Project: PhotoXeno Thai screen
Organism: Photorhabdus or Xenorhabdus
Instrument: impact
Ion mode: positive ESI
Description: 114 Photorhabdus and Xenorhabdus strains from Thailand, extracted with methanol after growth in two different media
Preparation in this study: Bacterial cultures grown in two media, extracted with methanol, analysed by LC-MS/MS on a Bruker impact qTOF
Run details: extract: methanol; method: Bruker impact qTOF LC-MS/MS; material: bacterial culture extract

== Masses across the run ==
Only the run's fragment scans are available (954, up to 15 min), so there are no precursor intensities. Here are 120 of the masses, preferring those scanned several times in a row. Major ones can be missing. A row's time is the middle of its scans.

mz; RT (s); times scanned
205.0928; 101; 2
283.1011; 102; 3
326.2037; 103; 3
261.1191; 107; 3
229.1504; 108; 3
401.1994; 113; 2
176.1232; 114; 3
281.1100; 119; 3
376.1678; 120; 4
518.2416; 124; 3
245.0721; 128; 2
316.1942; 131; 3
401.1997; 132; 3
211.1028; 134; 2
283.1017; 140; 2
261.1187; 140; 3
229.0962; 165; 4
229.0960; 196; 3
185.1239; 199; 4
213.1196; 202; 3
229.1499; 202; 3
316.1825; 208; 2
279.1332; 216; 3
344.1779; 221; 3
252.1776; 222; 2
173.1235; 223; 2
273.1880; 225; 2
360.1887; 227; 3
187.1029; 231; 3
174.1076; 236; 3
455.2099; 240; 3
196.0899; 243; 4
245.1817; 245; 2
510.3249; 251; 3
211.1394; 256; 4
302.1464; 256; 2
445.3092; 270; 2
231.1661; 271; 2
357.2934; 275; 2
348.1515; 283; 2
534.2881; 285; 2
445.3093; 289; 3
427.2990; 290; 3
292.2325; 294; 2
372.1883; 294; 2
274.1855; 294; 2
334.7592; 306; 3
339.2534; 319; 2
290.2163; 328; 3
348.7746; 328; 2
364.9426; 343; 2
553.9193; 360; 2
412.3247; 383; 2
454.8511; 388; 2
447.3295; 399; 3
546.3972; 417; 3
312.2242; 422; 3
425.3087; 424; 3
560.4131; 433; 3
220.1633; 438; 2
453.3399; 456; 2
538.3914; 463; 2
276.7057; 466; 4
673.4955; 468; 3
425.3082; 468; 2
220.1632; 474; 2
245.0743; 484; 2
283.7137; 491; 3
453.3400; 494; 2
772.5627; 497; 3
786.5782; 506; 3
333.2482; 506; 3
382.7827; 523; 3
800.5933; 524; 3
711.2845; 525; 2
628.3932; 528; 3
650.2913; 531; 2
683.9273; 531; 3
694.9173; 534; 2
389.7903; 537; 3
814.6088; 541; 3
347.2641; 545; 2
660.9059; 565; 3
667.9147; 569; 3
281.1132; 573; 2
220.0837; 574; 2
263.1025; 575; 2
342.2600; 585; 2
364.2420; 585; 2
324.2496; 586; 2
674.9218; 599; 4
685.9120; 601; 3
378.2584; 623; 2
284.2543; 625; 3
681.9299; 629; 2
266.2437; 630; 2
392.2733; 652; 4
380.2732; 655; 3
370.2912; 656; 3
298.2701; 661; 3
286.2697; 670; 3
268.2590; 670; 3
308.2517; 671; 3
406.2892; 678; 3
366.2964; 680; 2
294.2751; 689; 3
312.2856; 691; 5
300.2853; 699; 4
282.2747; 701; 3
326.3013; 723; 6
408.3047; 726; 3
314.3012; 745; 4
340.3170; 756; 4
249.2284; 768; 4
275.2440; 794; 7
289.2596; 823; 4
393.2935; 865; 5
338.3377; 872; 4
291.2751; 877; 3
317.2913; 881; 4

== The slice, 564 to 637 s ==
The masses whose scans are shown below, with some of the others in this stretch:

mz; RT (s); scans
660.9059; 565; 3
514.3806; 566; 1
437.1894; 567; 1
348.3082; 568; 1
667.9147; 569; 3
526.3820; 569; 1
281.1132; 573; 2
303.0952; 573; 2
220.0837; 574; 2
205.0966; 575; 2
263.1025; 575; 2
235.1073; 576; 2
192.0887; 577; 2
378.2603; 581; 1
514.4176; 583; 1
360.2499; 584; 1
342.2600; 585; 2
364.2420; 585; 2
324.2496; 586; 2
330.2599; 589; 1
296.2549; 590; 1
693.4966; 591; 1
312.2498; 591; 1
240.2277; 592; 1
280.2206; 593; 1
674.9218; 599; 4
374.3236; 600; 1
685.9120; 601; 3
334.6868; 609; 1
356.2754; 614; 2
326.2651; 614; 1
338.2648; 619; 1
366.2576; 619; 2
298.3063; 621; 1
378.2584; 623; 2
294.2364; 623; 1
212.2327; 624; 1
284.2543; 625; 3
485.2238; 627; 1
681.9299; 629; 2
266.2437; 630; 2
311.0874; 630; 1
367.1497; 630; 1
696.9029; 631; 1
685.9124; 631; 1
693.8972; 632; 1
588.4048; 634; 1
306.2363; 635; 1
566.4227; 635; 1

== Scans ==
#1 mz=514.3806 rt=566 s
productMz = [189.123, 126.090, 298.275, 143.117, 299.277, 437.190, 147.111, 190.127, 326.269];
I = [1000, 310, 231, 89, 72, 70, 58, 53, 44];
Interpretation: Ranked ion formulas (unconfirmed): C27H52N3O6+ 0.15.

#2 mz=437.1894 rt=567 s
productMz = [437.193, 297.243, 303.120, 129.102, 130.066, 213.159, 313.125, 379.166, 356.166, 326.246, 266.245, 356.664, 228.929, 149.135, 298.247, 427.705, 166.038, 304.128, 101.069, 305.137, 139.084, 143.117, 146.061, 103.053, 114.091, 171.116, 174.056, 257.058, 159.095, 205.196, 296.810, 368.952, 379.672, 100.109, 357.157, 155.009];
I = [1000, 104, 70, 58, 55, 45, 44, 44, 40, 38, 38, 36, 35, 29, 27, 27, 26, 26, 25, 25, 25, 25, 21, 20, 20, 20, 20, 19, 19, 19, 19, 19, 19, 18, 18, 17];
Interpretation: Fragments with one fitting formula: 101.069 C4H9N2O+.

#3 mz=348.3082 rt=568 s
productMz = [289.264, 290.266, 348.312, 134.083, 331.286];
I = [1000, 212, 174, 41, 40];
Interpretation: Unknown.

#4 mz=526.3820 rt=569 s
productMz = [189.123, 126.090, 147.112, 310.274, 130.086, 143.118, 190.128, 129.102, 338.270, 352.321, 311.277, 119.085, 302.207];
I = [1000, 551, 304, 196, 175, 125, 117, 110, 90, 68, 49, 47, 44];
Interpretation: Ion formula probably C28H52N3O6+.
Fragment ions:
119.085 = C9H11+
126.090 = C7H12NO+
130.086 = C6H12NO2+
143.118 = C7H15N2O+
147.112 = C6H15N2O2+
189.123 = C8H17N2O3+
302.207 = C14H28N3O4+
310.274 = C19H36NO2+
338.270 = C20H36NO3+ loss of C8H16N2O3
352.321 = C22H42NO2+ loss of C6H10N2O4

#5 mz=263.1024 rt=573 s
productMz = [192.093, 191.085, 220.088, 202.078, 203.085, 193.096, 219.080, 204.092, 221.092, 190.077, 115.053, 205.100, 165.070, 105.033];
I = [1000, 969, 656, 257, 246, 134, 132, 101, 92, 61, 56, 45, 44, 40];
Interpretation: Ranked ion formulas (unconfirmed): C18H15O2+ 0.22.

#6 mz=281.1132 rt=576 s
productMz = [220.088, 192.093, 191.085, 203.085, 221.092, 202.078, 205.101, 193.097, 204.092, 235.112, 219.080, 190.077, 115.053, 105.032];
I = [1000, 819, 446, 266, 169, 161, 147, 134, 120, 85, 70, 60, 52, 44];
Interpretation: [M+H]+ of C18H16O3, probably xenofuranone, COC1=C(c2ccccc2)C(Cc2ccccc2)OC1=O. A better scan would help confirm this.
Fragment ions:
105.032 = C7H5O+ loss of C11H12O2
115.053 = C9H7+ loss of C9H10O3
191.085 = C15H11+ loss of C3H6O3
203.085 = C16H11+ loss of C2H6O3
205.101 = C16H13+ loss of C2H4O3
219.080 = C16H11O+ loss of C2H6O2
235.112 = C17H15O+ loss of CH2O2
Possible structures for C18H16O3 [M+H]+ (probability):
xenofuranone, COC1=C(c2ccccc2)C(Cc2ccccc2)OC1=O, p=0.74
2-methoxy-5,5-diphenylpenta-2,4-dienoic acid, COC(=CC=C(c1ccccc1)c1ccccc1)C(=O)O, p=0.03
none of these, p=0.23

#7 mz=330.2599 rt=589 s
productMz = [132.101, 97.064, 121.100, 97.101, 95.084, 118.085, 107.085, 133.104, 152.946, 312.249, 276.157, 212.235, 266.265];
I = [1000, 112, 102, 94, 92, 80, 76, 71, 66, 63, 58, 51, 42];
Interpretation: Ion C18H36NO4+, likely [M+H]+ of C18H35NO4; structure open.
Fragment ions:
95.084 = C7H11+
97.064 = C6H9O+
97.101 = C7H13+
107.085 = C8H11+
118.085 = C5H12NO2+
121.100 = C9H13+
132.101 = C6H14NO2+ loss of C12H22O2
212.235 = C14H30N+ loss of C4H6O4
312.249 = C18H34NO3+ loss of H2O
Possible structures for C18H35NO4 [M+H]+ (probability):
3-hydroxylauroyl leucine, CCCCCCCCCC(O)CC(=O)NC(CC(C)C)C(=O)O (in silico), p=0.18
none of these, p=0.82

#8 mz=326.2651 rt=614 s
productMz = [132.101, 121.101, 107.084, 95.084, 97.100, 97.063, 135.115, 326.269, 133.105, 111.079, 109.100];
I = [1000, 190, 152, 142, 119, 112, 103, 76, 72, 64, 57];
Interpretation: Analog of FA 13:1 amide of valine; mass difference +14.0157, +CH2. 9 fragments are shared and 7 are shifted. That gives C19H35NO3 ([M+H]+). The formula is firmer than the structure.
Fragment ions:
95.084 = C7H11+
97.063 = C6H9O+
97.100 = C7H13+
107.084 = C8H11+
109.100 = C8H13+
111.079 = C7H11O+
121.101 = C9H13+
132.101 = C6H14NO2+ loss of C13H22O
135.115 = C10H15+ loss of C9H21NO3
326.269 = C19H36NO3+ (precursor)

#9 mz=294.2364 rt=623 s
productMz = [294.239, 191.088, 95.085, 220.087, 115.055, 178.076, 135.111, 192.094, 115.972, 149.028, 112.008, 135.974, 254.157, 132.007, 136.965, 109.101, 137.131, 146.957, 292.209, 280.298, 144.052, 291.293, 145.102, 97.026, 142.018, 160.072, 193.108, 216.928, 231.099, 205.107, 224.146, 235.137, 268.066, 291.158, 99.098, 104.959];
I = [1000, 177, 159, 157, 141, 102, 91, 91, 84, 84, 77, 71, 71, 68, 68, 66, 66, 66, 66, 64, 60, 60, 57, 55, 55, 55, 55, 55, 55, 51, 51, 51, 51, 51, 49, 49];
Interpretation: Ion formula probably C16H33NNaO2+. This ion alone may not settle the call.

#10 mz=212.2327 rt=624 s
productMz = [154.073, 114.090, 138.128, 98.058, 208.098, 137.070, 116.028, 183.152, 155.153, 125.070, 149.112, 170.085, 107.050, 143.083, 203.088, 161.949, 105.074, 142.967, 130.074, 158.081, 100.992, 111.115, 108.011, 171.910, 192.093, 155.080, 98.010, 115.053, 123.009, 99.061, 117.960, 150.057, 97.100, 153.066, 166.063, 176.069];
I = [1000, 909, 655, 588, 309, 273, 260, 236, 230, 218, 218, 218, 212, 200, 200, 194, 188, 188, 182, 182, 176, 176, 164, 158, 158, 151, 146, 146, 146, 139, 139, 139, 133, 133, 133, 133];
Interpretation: Unassigned.

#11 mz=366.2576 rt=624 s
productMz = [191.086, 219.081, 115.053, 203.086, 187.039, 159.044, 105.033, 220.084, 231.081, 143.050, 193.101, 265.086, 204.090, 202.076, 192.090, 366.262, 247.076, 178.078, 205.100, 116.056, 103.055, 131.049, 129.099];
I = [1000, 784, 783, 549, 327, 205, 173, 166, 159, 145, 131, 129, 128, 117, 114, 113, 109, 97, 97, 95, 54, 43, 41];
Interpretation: Ion formula probably C19H37NNaO4+. This ion alone may not settle the call.

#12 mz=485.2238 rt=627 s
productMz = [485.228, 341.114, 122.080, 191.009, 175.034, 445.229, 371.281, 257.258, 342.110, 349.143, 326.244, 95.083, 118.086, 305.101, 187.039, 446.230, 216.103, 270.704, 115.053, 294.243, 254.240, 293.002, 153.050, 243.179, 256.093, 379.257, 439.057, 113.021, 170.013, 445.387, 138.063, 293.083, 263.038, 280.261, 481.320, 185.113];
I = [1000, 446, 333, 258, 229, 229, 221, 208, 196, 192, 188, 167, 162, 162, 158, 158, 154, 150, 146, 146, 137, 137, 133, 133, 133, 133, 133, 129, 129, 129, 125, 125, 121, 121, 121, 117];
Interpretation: Ion C22H39NaO8P+, likely [M+Na]+ of C22H39O8P; structure open. A better scan would help confirm this.
Fragment ions:
153.050 = C6H10NaO3+
185.113 = C8H18NaO3+
187.039 = C11H7O3+
341.114 = C14H23NaO6P+ loss of C8H16O2
371.281 = C21H39O5+ loss of CNaO3P
485.228 = C22H39NaO8P+ (precursor)
Possible structures for C22H39O8P [M+Na]+ (probability):
CCCCOCCOCCOP(=O)(OCCOCCOCCCC)Oc1ccccc1 (in silico), p=0.17
none of these, p=0.83

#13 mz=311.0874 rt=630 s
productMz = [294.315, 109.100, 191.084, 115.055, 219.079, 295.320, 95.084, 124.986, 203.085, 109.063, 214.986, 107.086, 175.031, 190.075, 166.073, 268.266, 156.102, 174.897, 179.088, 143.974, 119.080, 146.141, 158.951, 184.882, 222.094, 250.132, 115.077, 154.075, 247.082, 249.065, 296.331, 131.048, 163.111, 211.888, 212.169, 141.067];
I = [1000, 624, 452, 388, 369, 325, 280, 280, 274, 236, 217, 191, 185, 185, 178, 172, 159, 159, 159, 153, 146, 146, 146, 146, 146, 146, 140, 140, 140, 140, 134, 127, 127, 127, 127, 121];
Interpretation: Fragments with one fitting formula: 146.141 C5H16N5+, 107.086 C8H11+.

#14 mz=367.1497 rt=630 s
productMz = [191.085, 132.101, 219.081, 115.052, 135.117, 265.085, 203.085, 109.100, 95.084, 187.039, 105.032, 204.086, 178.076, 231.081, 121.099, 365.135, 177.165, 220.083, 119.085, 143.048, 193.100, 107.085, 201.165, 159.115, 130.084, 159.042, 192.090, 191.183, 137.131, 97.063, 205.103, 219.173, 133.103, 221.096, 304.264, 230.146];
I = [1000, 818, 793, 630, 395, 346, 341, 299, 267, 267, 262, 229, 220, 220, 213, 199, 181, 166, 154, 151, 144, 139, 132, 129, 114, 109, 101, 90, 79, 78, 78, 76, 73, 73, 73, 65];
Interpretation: Ion formula probably C22H23O5+. A better scan would help confirm this.
Fragment ions:
95.084 = C7H11+
97.063 = C6H9O+
105.032 = C7H5O+
107.085 = C8H11+
109.100 = C8H13+
115.052 = C9H7+
119.085 = C9H11+
121.099 = C9H13+
135.117 = C10H15+
137.131 = C10H17+
143.048 = C10H7O+
159.042 = C10H7O2+
159.115 = C12H15+
187.039 = C11H7O3+ loss of C11H16O2
191.085 = C15H11+ loss of C7H12O5
193.100 = C15H13+ loss of C7H10O5
203.085 = C16H11+ loss of C6H12O5
219.081 = C16H11O+ loss of C6H12O4
221.096 = C16H13O+ loss of C6H10O4
231.081 = C17H11O+ loss of C5H12O4
265.085 = C17H13O3+ loss of C5H10O2

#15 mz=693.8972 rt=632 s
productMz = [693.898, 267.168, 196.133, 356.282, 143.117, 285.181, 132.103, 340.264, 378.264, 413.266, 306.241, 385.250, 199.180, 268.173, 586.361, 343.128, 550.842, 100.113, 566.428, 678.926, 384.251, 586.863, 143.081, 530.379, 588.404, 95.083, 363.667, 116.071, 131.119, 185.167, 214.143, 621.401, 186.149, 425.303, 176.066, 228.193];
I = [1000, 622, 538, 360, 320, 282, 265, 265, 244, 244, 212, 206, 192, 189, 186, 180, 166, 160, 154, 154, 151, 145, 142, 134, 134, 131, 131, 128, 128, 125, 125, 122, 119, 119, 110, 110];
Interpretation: Fragments with one fitting formula: 132.103 C6H14NO2+, 131.119 C6H15N2O+, 116.071 C5H10NO2+, 100.113 C6H14N+.

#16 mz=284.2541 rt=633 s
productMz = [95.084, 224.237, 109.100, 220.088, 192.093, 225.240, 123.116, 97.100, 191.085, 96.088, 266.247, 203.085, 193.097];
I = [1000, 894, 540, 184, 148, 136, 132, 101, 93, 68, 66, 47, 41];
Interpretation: Ion formula probably C17H34NO2+. A better scan would help confirm this.
Fragment ions:
95.084 = C7H11+ loss of C10H23NO2
97.100 = C7H13+ loss of C10H21NO2
109.100 = C8H13+ loss of C9H21NO2
123.116 = C9H15+ loss of C8H19NO2
224.237 = C15H30N+ loss of C2H4O2
266.247 = C17H32NO+ loss of H2O

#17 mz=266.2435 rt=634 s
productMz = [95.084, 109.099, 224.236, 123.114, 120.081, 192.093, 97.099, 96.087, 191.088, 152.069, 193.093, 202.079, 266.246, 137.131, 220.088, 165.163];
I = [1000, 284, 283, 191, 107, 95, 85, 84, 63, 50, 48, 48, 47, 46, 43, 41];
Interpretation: Ion formula probably C17H32NO+. A better scan would help confirm this.
Fragment ions:
95.084 = C7H11+ loss of C10H21NO
109.099 = C8H13+ loss of C9H19NO
120.081 = C8H10N+
123.114 = C9H15+ loss of C8H17NO
137.131 = C10H17+ loss of C7H15NO
165.163 = C12H21+ loss of C5H11NO
224.236 = C15H30N+ loss of C2H2O
266.246 = C17H32NO+ (precursor)

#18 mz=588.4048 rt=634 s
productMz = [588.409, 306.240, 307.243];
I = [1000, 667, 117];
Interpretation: Tentatively Viscumamide, CCC(C)C1NC(=O)C(CC(C)C)NC(=O)C(C(C)CC)NC(=O)C(CC(C)C)NC(=O)C(CC(C)C)NC1=O or a related isomer (C30H55N5O5, [M+Na]+). This ion alone may not settle the call.

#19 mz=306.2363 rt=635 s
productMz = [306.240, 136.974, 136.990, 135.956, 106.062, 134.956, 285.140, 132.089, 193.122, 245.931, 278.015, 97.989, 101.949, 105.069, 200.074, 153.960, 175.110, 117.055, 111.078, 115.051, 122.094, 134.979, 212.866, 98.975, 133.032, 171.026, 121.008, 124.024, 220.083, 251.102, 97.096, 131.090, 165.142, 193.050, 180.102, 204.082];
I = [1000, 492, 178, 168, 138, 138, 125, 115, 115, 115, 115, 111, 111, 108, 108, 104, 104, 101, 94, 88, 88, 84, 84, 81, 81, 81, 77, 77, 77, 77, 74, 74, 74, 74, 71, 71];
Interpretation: Ion formula probably C17H33NNaO2+. This ion alone may not settle the call. Much of the strong signal is not assigned to this ion.

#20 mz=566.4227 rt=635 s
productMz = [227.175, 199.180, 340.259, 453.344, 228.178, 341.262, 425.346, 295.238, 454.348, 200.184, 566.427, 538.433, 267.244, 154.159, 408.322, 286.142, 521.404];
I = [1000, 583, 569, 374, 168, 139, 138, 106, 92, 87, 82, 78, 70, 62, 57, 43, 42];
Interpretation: Elutes with scan 18, and the two masses fit one molecule, C30H55N5O5, as [M+Na]+ there and [M+H]+ here. The ion is then C30H56N5O5+.
Fragment ions:
154.159 = C10H20N+
199.180 = C11H23N2O+
227.175 = C12H23N2O2+
267.244 = C16H31N2O+
286.142 = C17H20NO3+
340.259 = C18H34N3O3+
521.404 = C29H53N4O4+ loss of CH3NO
538.433 = C29H56N5O4+ loss of CO
566.427 = C30H56N5O5+ (precursor)
Possible structures for C30H55N5O5 [M+H]+ (probability):
CC(C)CC1NC(=O)C(CC(C)C)NC(=O)C(CC(C)C)NC(=O)C(CC(C)C)NC(=O)C(CC(C)C)NC1=O, p=0.19
Viscumamide, CCC(C)C1NC(=O)C(CC(C)C)NC(=O)C(C(C)CC)NC(=O)C(CC(C)C)NC(=O)C(CC(C)C)NC1=O, p=0.13
Clavatustide C, CCC(C)C1NC(=O)C(CC(C)C)NC(=O)C(CC(C)C)NC(=O)C(CC(C)C)NC(=O)C(C(C)CC)NC1=O, p=0.07
Cyclo-(L-Ile-Leu-Leu-Leu-Leu), CCC(C)C1NC(=O)C(CC(C)C)NC(=O)C(CC(C)C)NC(=O)C(CC(C)C)NC(=O)C(CC(C)C)NC1=O, p=0.07
none of these, p=0.54

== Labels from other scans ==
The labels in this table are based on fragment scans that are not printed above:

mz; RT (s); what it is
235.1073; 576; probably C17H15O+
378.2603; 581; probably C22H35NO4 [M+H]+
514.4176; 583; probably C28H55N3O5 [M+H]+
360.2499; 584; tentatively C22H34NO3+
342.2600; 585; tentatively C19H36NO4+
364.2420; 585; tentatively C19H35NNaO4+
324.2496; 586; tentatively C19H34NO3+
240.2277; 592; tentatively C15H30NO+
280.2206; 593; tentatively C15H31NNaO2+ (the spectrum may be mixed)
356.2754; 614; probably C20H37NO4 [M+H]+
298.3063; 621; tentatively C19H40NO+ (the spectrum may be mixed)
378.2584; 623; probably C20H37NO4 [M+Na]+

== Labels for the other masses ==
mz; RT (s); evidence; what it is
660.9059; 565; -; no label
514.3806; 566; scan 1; no label
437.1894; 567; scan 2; no label
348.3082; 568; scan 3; no label
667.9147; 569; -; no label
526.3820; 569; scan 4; tentatively C28H52N3O6+
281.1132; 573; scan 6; likely xenofuranone, C18H16O3 [M+H]+
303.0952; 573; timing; probably [M+Na]+ of the molecule that gives 281.1132 (likely xenofuranone)
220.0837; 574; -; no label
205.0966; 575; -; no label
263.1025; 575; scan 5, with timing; probably [M+H-H2O]+ of the molecule that gives 281.1132 (likely xenofuranone)
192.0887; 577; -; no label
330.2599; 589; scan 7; probably C18H35NO4 [M+H]+
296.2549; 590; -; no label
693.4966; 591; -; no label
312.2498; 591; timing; probably [M+H-H2O]+ of the molecule that gives 330.2599 (C18H35NO4)
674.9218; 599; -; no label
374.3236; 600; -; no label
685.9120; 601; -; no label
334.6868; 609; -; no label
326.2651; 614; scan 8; probably C19H35NO3 [M+H]+
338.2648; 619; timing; probably [M+H-H2O]+ of the molecule that gives 356.2754 (C20H37NO4)
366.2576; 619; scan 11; tentatively C19H37NNaO4+
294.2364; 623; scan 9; tentatively C16H33NNaO2+
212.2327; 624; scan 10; no label
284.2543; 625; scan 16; tentatively C17H34NO2+
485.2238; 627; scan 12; probably C22H39O8P [M+Na]+
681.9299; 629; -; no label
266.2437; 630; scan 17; tentatively C17H32NO+
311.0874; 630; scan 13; no label
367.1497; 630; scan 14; tentatively C22H23O5+
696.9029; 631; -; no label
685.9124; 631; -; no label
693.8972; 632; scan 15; no label
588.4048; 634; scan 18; tentatively Viscumamide or an isomer, C30H55N5O5 [M+Na]+
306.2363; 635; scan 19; tentatively C17H33NNaO2+ (the spectrum may be mixed)
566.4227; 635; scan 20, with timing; probably [M+H]+ of the molecule that gives 588.4048 (tentatively Viscumamide or an isomer)

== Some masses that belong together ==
- At 573 s, 3 masses probably come from one molecule, likely xenofuranone (C18H16O3): 281.1132 [M+H]+, 303.0952 [M+Na]+ and 263.1025 [M+H-H2O]+.
- At 589 s, 2 masses probably come from one molecule, C18H35NO4: 330.2599 [M+H]+ and 312.2498 [M+H-H2O]+.
- At 614 s, 2 masses probably come from one molecule, C20H37NO4: 356.2754 [M+H]+ and 338.2648 [M+H-H2O]+.
- At 634 s, 2 masses probably come from one molecule, tentatively Viscumamide or an isomer (C30H55N5O5): 588.4048 [M+Na]+ and 566.4227 [M+H]+.